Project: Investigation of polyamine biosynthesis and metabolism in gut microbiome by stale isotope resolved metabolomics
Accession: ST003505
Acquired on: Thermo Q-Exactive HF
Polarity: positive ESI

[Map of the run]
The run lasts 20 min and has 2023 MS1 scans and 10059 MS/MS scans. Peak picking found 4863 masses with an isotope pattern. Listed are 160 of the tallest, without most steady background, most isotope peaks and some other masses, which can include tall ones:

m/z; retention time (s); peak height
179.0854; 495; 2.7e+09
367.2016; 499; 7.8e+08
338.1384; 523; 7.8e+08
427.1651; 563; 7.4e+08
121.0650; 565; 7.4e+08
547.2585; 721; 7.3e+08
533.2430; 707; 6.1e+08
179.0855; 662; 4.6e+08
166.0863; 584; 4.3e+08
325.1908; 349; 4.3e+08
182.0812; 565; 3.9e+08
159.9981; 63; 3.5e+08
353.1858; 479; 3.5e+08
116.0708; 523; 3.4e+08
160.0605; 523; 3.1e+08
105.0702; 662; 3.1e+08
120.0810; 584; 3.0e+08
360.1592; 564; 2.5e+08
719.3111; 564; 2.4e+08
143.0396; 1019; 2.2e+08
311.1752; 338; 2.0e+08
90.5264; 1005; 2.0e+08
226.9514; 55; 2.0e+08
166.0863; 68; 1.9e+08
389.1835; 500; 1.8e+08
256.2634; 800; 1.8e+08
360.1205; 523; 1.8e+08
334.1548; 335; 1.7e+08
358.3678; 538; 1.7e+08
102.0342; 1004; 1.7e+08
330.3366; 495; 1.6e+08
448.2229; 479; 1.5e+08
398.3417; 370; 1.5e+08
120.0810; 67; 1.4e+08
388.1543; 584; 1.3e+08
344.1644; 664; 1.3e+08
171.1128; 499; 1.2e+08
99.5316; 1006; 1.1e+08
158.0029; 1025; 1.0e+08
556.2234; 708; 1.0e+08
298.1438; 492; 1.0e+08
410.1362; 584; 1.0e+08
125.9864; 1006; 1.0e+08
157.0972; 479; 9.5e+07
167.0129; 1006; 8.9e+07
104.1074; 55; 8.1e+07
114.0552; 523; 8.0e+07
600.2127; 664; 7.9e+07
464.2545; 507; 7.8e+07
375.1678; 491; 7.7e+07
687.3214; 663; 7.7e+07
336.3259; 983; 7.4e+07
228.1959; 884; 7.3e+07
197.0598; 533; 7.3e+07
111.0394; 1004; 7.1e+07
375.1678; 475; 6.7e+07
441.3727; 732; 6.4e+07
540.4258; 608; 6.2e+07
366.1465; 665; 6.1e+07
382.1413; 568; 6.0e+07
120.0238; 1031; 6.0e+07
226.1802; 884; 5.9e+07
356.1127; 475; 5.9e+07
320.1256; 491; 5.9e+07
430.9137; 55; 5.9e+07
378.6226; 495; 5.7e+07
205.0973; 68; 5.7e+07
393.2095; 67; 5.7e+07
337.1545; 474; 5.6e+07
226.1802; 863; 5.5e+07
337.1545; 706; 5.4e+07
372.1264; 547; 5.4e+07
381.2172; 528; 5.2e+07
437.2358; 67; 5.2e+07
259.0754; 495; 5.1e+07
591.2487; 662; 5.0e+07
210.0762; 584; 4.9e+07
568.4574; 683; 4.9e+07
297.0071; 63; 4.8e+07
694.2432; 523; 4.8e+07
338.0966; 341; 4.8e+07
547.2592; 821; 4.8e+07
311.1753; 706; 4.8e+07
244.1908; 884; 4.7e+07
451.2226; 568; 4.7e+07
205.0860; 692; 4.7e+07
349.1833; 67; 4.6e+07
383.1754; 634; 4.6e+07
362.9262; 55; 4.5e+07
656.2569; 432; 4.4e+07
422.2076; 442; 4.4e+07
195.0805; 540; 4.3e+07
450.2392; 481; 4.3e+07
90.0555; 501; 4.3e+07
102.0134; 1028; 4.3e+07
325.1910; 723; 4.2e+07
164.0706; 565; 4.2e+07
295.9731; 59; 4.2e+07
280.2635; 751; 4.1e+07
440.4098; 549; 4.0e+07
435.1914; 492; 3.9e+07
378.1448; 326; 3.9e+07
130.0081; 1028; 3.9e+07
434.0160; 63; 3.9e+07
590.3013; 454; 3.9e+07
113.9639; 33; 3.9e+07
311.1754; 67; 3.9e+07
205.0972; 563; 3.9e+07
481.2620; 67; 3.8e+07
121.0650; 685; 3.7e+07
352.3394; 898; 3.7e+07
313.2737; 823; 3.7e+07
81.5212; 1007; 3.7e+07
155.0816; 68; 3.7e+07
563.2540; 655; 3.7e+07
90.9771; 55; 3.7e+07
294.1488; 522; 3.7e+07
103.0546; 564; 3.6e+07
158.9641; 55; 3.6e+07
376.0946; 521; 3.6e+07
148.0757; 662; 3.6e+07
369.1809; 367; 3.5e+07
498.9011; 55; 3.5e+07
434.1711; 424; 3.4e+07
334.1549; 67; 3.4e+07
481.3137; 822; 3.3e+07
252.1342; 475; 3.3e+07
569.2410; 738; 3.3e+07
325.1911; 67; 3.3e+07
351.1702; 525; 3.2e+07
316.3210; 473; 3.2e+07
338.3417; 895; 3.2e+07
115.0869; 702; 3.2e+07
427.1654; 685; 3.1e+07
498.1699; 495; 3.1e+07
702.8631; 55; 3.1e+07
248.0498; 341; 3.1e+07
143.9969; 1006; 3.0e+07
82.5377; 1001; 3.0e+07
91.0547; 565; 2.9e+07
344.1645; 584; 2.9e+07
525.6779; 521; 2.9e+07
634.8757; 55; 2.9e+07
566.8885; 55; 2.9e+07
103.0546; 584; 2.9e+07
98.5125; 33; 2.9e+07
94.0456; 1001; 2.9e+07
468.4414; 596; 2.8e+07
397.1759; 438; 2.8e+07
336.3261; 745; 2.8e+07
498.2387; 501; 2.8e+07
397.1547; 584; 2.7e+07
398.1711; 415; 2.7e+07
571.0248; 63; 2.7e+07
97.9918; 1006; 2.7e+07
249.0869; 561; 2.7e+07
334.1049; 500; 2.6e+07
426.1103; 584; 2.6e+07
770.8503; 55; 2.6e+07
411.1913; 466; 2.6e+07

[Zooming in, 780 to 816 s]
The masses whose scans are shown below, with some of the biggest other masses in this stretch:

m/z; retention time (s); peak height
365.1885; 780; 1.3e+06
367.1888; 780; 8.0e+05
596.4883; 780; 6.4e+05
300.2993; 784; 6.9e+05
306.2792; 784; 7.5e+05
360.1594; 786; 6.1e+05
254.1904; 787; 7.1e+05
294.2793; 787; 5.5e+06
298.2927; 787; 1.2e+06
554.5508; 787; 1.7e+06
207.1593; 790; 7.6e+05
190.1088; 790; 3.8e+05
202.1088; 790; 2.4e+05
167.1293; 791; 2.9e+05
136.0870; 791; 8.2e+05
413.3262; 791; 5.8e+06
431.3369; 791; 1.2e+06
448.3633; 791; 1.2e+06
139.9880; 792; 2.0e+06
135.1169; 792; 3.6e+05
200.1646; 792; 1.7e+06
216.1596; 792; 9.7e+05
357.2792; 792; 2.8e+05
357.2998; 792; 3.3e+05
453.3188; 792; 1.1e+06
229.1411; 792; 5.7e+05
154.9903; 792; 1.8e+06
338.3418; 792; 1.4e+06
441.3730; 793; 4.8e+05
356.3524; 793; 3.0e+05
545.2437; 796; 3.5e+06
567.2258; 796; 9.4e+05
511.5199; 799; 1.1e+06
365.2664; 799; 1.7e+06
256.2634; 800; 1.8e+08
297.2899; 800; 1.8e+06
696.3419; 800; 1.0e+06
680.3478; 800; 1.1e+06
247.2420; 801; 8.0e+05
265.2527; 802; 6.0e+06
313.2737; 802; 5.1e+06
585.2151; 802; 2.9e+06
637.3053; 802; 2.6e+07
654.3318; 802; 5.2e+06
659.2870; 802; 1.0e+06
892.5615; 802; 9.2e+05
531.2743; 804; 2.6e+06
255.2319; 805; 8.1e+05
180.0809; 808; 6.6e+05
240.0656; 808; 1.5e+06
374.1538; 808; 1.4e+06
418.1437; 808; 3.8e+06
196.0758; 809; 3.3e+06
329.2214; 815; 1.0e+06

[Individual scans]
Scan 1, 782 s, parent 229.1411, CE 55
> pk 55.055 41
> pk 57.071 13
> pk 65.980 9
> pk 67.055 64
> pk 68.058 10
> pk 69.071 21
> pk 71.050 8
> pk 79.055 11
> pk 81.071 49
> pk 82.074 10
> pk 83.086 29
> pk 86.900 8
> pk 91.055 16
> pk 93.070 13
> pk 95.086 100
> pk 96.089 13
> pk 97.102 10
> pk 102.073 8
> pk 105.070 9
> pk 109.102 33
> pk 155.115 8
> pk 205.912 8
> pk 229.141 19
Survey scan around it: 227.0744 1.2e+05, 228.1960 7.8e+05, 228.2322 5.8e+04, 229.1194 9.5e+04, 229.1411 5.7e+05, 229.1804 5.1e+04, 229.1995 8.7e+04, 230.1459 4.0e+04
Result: Best ion formula, uncertain: C10H22NaO4+.
Peaks:
  55.055: C4H7+
  57.071: C4H9+ loss of C6H13NaO4
  67.055: C5H7+
  69.071: C5H9+
  71.050: C4H7O+
  79.055: C6H7+
  81.071: C6H9+
  83.086: C6H11+
  91.055: C7H7+
  93.070: C7H9+
  95.086: C7H11+
  97.102: C7H13+
  105.070: C8H9+
  109.102: C8H13+
  229.141: C10H22NaO4+ (precursor)

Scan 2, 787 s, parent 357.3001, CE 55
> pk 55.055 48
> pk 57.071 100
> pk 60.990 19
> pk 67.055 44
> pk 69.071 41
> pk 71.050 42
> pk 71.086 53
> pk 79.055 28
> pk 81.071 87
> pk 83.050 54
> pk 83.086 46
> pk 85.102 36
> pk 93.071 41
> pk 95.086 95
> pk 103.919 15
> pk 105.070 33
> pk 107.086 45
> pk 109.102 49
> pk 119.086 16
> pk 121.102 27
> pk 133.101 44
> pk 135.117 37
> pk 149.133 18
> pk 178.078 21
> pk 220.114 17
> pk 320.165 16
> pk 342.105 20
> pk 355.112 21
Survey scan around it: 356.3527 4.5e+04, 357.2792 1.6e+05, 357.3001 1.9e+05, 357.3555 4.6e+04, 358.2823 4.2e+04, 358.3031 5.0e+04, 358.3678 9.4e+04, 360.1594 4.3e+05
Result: Ion C21H41O4+, likely [M+H]+ of C21H40O4; structure open.
Peaks:
  55.055: C4H7+
  57.071: C4H9+
  67.055: C5H7+
  69.071: C5H9+
  71.050: C4H7O+
  71.086: C5H11+
  79.055: C6H7+
  81.071: C6H9+
  83.050: C5H7O+
  83.086: C6H11+
  85.102: C6H13+
  93.071: C7H9+
  95.086: C7H11+
  105.070: C8H9+
  107.086: C8H11+
  109.102: C8H13+
  119.086: C9H11+
  121.102: C9H13+
  133.101: C10H13+
  135.117: C10H15+
  149.133: C11H17+

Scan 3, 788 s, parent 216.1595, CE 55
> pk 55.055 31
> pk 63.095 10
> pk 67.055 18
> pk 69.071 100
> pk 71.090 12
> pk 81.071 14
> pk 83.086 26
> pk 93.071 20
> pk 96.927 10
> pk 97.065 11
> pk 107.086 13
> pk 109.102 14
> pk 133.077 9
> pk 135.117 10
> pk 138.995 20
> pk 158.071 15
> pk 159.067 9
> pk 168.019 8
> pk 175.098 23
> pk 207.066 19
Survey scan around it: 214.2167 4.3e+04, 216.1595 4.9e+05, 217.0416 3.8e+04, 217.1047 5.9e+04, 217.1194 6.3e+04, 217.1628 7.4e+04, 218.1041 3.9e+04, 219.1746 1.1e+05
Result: The ion is C11H22NO3+.
Peaks:
  55.055: C4H7+ loss of C7H15NO3
  67.055: C5H7+ loss of C6H15NO3
  69.071: C5H9+ loss of C6H13NO3
  81.071: C6H9+ loss of C5H13NO3
  83.086: C6H11+ loss of C5H11NO3
  93.071: C7H9+
  97.065: C6H9O+ loss of C5H13NO2
  107.086: C8H11+
  109.102: C8H13+ loss of C3H9NO3
  135.117: C10H15+

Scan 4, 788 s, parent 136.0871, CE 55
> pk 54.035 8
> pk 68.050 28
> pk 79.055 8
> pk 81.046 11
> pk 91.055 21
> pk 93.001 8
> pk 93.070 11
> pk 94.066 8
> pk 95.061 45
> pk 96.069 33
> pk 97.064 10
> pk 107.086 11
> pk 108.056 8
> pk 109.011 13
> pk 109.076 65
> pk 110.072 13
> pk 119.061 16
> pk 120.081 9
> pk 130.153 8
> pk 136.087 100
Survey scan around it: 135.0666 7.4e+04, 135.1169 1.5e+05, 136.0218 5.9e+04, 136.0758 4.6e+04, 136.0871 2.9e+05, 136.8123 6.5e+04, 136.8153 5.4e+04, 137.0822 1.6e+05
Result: The ion is C7H10N3+.
Peaks:
  54.035: C3H4N+ loss of C4H6N2
  68.050: C4H6N+ loss of C3H4N2
  79.055: C6H7+ loss of CH3N3
  81.046: C4H5N2+ loss of C3H5N
  94.066: C6H8N+ loss of CH2N2
  95.061: C5H7N2+ loss of C2H3N
  108.056: C5H6N3+ loss of C2H4
  109.076: C6H9N2+ loss of HCN
  110.072: C5H8N3+ loss of C2H2
  119.061: C7H7N2+ loss of NH3
  136.087: C7H10N3+ (precursor)

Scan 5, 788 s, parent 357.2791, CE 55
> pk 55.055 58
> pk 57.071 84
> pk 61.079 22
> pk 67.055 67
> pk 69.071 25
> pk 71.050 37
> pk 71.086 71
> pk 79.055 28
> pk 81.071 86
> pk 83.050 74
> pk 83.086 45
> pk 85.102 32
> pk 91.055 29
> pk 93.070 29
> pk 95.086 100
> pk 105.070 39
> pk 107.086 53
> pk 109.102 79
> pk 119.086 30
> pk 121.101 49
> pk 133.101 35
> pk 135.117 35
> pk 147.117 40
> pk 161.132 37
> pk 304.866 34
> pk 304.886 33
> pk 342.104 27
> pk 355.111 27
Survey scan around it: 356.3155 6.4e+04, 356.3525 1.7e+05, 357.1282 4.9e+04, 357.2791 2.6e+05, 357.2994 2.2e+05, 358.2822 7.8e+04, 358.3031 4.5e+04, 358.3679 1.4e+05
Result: The ion is C24H37O2+.
Peaks:
  55.055: C4H7+
  57.071: C4H9+
  67.055: C5H7+
  69.071: C5H9+
  71.050: C4H7O+
  71.086: C5H11+
  79.055: C6H7+
  81.071: C6H9+
  83.050: C5H7O+
  83.086: C6H11+
  85.102: C6H13+
  91.055: C7H7+
  93.070: C7H9+
  95.086: C7H11+
  105.070: C8H9+
  107.086: C8H11+
  109.102: C8H13+
  119.086: C9H11+
  121.101: C9H13+
  133.101: C10H13+
  135.117: C10H15+
  147.117: C11H15+
  161.132: C12H17+ loss of C12H20O2

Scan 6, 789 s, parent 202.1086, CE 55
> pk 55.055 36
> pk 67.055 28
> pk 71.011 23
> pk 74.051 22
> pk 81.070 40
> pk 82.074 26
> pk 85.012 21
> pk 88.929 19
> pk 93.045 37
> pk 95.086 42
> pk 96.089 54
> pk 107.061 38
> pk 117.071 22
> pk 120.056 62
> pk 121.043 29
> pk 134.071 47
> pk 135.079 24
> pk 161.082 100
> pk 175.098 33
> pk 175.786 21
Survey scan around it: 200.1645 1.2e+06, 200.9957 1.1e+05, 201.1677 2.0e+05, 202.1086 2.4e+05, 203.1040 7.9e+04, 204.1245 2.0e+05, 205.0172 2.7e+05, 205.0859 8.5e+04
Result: The ion is C10H12N5+. This scan alone may not settle the call.
Peaks:
  55.055: C4H7+ loss of C6H5N5
  67.055: C5H7+ loss of C5H5N5
  81.070: C6H9+ loss of C4H3N5
  93.045: C5H5N2+ loss of C5H7N3
  107.061: C6H7N2+ loss of C4H5N3
  120.056: C6H6N3+ loss of C4H6N2
  134.071: C7H8N3+ loss of C3H4N2
  135.079: C7H9N3+•
  161.082: C8H9N4+ loss of C2H3N
  175.098: C9H11N4+ loss of HCN

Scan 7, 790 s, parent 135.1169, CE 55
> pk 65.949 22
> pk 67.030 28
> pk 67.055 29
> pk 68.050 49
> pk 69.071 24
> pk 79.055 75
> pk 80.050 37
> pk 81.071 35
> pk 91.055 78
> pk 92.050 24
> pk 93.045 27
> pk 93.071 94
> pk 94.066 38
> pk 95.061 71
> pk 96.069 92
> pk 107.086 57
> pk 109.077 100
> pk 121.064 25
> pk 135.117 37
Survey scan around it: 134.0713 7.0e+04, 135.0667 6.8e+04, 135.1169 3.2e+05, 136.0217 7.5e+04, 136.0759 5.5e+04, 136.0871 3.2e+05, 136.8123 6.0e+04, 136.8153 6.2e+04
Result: Best ion formula, uncertain: C10H15+.

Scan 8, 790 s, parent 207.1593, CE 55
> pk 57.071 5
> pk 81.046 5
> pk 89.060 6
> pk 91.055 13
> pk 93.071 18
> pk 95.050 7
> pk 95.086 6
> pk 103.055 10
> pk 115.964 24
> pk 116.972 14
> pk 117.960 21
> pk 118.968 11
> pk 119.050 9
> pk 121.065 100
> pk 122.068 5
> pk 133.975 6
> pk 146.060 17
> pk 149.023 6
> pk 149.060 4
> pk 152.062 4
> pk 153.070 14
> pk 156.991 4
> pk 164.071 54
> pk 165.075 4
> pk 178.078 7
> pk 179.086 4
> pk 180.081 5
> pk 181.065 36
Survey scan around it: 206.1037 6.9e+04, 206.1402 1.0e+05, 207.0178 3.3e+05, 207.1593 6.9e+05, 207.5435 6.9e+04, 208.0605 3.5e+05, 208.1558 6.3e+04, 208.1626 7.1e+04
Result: Best ion formula, uncertain: C10H23O4+. The call may need more than this one scan. Much of the strong signal is not assigned to this ion.

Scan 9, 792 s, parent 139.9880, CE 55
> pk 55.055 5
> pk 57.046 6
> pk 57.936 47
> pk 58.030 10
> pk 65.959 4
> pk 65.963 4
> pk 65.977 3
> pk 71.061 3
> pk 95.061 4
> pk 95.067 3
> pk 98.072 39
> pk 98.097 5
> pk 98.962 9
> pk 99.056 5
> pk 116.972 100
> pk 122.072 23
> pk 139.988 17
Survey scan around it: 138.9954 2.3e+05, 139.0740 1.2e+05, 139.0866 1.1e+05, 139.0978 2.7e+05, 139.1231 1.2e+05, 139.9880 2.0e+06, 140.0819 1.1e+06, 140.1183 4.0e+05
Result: No annotation.

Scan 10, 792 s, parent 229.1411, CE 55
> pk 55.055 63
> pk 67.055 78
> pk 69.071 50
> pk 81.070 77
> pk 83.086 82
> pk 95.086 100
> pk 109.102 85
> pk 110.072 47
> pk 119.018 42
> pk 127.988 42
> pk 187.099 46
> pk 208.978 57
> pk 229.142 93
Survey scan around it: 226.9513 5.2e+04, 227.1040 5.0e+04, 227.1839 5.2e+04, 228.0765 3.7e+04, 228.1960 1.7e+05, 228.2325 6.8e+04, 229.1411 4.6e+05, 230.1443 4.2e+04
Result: Best ion formula, uncertain: C10H22NaO4+.
Peaks:
  55.055: C4H7+
  67.055: C5H7+
  69.071: C5H9+
  81.070: C6H9+
  83.086: C6H11+
  95.086: C7H11+
  109.102: C8H13+
  229.142: C10H22NaO4+ (precursor)

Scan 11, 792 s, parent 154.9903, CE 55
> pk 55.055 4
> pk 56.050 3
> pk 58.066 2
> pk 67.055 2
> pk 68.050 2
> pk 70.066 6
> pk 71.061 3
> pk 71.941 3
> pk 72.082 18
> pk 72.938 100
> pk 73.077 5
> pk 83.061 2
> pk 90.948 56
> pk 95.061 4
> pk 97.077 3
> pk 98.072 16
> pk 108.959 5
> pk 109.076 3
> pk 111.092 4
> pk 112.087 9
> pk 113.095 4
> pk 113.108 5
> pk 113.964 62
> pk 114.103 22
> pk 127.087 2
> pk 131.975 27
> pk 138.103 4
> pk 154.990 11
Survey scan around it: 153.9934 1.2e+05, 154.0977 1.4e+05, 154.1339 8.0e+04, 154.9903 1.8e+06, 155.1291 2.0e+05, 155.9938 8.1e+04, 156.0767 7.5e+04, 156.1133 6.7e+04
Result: No annotation.

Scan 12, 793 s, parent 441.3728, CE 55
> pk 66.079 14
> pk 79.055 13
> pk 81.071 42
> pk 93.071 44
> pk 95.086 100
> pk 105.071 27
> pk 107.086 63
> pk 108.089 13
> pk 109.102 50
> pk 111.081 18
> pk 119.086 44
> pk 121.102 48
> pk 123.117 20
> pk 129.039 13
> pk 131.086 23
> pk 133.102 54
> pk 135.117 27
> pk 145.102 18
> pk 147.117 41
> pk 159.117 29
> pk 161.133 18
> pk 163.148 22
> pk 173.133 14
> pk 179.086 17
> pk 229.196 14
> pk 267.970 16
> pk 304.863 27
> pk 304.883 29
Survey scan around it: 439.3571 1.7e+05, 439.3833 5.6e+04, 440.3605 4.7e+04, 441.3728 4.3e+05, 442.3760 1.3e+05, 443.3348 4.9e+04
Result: The ion is C30H49O2+.
Peaks:
  79.055: C6H7+
  81.071: C6H9+
  93.071: C7H9+
  95.086: C7H11+
  105.071: C8H9+
  107.086: C8H11+
  109.102: C8H13+
  111.081: C7H11O+
  119.086: C9H11+
  121.102: C9H13+
  123.117: C9H15+
  131.086: C10H11+
  133.102: C10H13+
  135.117: C10H15+
  145.102: C11H13+
  147.117: C11H15+
  159.117: C12H15+
  161.133: C12H17+
  163.148: C12H19+
  173.133: C13H17+
  179.086: C14H11+
  229.196: C17H25+

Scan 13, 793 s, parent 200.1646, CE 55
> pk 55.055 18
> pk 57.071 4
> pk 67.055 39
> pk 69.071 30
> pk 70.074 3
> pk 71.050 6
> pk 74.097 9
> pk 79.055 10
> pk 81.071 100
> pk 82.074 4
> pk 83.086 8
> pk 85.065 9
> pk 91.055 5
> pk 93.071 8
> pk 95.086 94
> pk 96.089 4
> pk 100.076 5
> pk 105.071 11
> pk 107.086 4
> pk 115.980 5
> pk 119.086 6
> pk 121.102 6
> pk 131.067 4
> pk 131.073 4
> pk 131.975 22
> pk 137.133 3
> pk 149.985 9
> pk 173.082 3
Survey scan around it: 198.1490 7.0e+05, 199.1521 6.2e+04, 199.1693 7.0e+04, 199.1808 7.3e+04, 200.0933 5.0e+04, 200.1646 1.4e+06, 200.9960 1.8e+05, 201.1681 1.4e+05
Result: The ion is C11H22NO2+.
Peaks:
  55.055: C4H7+ loss of C7H15NO2
  57.071: C4H9+ loss of C7H13NO2
  67.055: C5H7+ loss of C6H15NO2
  69.071: C5H9+ loss of C6H13NO2
  71.050: C4H7O+ loss of C7H15NO
  74.097: C4H12N+ loss of C7H10O2
  79.055: C6H7+
  81.071: C6H9+ loss of C5H13NO2
  83.086: C6H11+ loss of C5H11NO2
  85.065: C5H9O+ loss of C6H13NO
  91.055: C7H7+
  93.071: C7H9+
  95.086: C7H11+ loss of C4H11NO2
  100.076: C5H10NO+ loss of C6H12O
  105.071: C8H9+
  119.086: C9H11+
  121.102: C9H13+

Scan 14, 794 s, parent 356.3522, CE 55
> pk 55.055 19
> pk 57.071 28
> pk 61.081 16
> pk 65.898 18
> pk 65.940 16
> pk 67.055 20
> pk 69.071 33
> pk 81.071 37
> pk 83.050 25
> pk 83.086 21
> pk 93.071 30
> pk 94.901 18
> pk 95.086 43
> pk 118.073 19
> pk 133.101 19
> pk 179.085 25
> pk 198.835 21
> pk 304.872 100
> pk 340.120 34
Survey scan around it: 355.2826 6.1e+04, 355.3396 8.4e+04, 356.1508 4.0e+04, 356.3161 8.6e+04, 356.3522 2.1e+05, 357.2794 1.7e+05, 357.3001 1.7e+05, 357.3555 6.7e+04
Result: Best ion formula, uncertain: C22H46NO2+. This ion alone may not settle the call.
Peaks:
  55.055: C4H7+
  57.071: C4H9+
  67.055: C5H7+
  69.071: C5H9+
  81.071: C6H9+
  83.050: C5H7O+
  83.086: C6H11+
  93.071: C7H9+
  95.086: C7H11+
  133.101: C10H13+

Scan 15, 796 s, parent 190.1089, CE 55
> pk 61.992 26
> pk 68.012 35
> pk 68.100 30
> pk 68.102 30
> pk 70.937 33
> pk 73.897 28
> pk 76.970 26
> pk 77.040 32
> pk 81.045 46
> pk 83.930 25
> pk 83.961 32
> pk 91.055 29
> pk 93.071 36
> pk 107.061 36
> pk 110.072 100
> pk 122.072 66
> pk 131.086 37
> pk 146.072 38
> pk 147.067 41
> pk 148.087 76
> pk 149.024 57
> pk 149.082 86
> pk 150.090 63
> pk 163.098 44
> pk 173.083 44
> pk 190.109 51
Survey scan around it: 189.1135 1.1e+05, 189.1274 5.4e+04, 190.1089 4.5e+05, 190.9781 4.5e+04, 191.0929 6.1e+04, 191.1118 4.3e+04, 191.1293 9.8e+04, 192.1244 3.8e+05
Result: The ion is C9H12N5+.
Peaks:
  81.045: C4H5N2+ loss of C5H7N3
  107.061: C6H7N2+ loss of C3H5N3
  110.072: C5H8N3+ loss of C4H4N2
  122.072: C6H8N3+ loss of C3H4N2
  146.072: C8H8N3+ loss of CH4N2
  147.067: C7H7N4+ loss of C2H5N
  148.087: C8H10N3+ loss of CH2N2
  149.082: C7H9N4+ loss of C2H3N
  150.090: C7H10N4+•
  163.098: C8H11N4+ loss of HCN
  173.083: C9H9N4+ loss of NH3
  190.109: C9H12N5+ (precursor)

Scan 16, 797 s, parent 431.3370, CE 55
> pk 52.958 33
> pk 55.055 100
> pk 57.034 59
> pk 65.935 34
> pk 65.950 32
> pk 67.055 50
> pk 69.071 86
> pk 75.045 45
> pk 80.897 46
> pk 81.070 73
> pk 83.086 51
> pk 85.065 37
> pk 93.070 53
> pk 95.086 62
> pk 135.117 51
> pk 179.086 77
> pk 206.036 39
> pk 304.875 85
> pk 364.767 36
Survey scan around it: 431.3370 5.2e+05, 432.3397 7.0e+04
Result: Ion C24H47O6+, likely [M+H]+ of C24H46O6; structure open.
Peaks:
  55.055: C4H7+
  57.034: C3H5O+
  67.055: C5H7+
  69.071: C5H9+
  75.045: C3H7O2+
  81.070: C6H9+
  83.086: C6H11+
  85.065: C5H9O+
  93.070: C7H9+
  95.086: C7H11+
  135.117: C10H15+

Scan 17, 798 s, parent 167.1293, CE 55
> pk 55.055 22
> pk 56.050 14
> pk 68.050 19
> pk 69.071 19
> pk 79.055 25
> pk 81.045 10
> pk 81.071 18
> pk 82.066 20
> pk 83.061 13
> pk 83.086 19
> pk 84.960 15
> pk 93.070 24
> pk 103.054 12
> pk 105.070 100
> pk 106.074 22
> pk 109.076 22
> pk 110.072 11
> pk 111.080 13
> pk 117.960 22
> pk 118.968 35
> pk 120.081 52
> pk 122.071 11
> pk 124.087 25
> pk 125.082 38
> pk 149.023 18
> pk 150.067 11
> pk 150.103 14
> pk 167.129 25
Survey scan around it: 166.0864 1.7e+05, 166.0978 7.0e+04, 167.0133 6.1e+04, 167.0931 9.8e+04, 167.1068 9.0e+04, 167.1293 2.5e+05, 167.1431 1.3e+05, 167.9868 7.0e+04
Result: The ion is C8H15N4+. The spectrum may be mixed.
Peaks:
  55.055: C4H7+ loss of C4H8N4
  56.050: C3H6N+ loss of C5H9N3
  68.050: C4H6N+ loss of C4H9N3
  69.071: C5H9+ loss of C3H6N4
  79.055: C6H7+ loss of C2H8N4
  81.045: C4H5N2+ loss of C4H10N2
  81.071: C6H9+ loss of C2H6N4
  82.066: C5H8N+ loss of C3H7N3
  83.061: C4H7N2+ loss of C4H8N2
  83.086: C6H11+ loss of C2H4N4
  109.076: C6H9N2+ loss of C2H6N2
  110.072: C5H8N3+ loss of C3H7N
  122.071: C6H8N3+ loss of C2H7N
  124.087: C6H10N3+ loss of C2H5N
  125.082: C5H9N4+ loss of C3H6
  150.103: C8H12N3+ loss of NH3
  167.129: C8H15N4+ (precursor)

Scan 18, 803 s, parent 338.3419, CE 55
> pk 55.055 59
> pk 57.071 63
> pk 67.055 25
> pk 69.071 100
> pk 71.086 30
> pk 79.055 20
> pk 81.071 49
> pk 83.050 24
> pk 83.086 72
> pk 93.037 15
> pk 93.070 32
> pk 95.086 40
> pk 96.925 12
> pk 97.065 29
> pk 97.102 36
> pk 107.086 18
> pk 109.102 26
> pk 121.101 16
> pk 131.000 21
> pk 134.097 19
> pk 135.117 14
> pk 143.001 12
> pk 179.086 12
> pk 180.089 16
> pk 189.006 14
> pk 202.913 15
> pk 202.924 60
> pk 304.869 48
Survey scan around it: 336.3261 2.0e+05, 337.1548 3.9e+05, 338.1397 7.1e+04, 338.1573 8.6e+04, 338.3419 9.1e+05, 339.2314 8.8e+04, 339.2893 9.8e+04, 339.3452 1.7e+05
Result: Tentatively the lipid FA 22:1 amide (C22H43NO, [M+H]+).
Peaks:
  55.055: C4H7+
  57.071: C4H9+
  67.055: C5H7+
  69.071: C5H9+
  71.086: C5H11+
  79.055: C6H7+
  81.071: C6H9+
  83.050: C5H7O+
  83.086: C6H11+
  93.070: C7H9+
  95.086: C7H11+
  97.065: C6H9O+
  97.102: C7H13+
  107.086: C8H11+
  109.102: C8H13+
  121.101: C9H13+
  135.117: C10H15+

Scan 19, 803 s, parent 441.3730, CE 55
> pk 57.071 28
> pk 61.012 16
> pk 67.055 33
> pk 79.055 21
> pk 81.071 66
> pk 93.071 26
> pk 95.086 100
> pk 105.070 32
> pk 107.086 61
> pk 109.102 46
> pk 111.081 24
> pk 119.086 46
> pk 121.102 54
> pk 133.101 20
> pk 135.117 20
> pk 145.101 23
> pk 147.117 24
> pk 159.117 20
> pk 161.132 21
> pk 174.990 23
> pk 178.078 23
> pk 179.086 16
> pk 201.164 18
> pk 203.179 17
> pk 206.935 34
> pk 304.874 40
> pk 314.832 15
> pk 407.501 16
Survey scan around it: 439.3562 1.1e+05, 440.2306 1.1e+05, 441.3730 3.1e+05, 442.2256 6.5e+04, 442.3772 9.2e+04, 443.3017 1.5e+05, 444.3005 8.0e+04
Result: The ion is C30H49O2+.
Peaks:
  57.071: C4H9+
  67.055: C5H7+
  79.055: C6H7+
  81.071: C6H9+
  93.071: C7H9+
  95.086: C7H11+
  105.070: C8H9+
  107.086: C8H11+
  109.102: C8H13+
  111.081: C7H11O+
  119.086: C9H11+
  121.102: C9H13+
  133.101: C10H13+
  135.117: C10H15+
  145.101: C11H13+
  147.117: C11H15+
  159.117: C12H15+
  161.132: C12H17+
  179.086: C14H11+
  201.164: C15H21+
  203.179: C15H23+

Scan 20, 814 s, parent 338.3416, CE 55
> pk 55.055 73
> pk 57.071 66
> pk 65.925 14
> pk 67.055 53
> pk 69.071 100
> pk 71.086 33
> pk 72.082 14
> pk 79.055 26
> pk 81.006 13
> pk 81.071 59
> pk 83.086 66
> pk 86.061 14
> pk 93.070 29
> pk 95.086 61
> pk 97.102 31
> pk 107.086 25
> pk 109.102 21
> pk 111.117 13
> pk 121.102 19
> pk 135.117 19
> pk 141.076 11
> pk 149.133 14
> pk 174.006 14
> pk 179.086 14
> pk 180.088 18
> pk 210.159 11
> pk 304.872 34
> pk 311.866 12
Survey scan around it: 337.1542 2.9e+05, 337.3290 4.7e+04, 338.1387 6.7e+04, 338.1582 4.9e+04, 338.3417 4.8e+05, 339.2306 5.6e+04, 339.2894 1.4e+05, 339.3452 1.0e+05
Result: Tentatively the lipid FA 22:1 amide (C22H43NO, [M+H]+).
Peaks:
  55.055: C4H7+
  57.071: C4H9+
  67.055: C5H7+
  69.071: C5H9+
  71.086: C5H11+
  72.082: C4H10N+
  79.055: C6H7+
  81.071: C6H9+
  83.086: C6H11+
  86.061: C4H8NO+
  93.070: C7H9+
  95.086: C7H11+
  97.102: C7H13+
  107.086: C8H11+
  109.102: C8H13+
  111.117: C8H15+
  121.102: C9H13+
  135.117: C10H15+
  149.133: C11H17+

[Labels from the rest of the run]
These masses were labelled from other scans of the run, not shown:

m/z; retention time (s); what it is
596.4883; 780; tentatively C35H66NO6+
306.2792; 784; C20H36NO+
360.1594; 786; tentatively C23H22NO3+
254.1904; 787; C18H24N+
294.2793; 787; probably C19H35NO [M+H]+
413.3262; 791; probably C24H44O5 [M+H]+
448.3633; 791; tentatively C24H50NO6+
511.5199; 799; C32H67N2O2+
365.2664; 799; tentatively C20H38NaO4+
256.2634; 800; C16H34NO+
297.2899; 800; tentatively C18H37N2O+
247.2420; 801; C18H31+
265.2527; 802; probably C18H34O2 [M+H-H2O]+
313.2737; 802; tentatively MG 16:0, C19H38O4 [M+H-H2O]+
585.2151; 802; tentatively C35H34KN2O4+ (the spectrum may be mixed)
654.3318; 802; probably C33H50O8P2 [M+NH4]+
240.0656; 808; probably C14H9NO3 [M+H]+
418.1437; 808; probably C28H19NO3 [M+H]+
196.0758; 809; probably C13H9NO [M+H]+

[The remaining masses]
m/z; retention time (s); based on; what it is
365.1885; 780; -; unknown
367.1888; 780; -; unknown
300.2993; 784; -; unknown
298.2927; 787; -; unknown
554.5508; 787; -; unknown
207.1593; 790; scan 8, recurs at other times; tentatively C10H23O4+ (the spectrum may be mixed) (perhaps background, or a peak's tail)
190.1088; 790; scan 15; C9H12N5+
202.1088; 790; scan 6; probably C10H12N5+
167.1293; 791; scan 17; C8H15N4+ (the spectrum may be mixed)
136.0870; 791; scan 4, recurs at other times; C7H10N3+ (perhaps background, or a peak's tail)
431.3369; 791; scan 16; probably C24H46O6 [M+H]+
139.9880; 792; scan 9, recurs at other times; unknown (perhaps background, or a peak's tail)
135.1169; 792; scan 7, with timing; C10H15+, probably an in-source fragment of the molecule that gives 431.3369 (C24H46O6)
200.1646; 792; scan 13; C11H22NO2+
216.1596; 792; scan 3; C11H22NO3+
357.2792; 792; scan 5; C24H37O2+
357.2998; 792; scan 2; probably C21H40O4 [M+H]+
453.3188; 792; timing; probably [M+Na]+ of the molecule that gives 431.3369 (C24H46O6)
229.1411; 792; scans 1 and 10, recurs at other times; tentatively C10H22NaO4+ (perhaps background, or a peak's tail)
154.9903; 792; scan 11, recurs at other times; unknown (perhaps background, or a peak's tail)
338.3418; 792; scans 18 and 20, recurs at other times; tentatively FA 22:1 amide, C22H43NO [M+H]+, usually a lab contaminant (perhaps background, or a peak's tail)
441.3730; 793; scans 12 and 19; C30H49O2+
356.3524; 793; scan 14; tentatively C22H46NO2+
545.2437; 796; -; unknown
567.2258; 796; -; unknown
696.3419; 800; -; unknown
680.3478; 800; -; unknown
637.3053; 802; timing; probably [M+H]+ of the molecule that gives 654.3318 (C33H50O8P2)
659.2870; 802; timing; probably [M+Na]+ of the molecule that gives 654.3318 (C33H50O8P2)
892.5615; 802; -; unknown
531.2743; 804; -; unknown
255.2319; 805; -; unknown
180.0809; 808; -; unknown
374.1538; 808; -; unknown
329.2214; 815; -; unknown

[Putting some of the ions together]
- At 791 s, 3 masses probably come from one molecule, C24H46O6: 431.3369 [M+H]+, 453.3188 [M+Na]+ and 135.1169 fragment.
- At 802 s, 3 masses probably come from one molecule, C33H50O8P2: 654.3318 [M+NH4]+, 637.3053 [M+H]+ and 659.2870 [M+Na]+.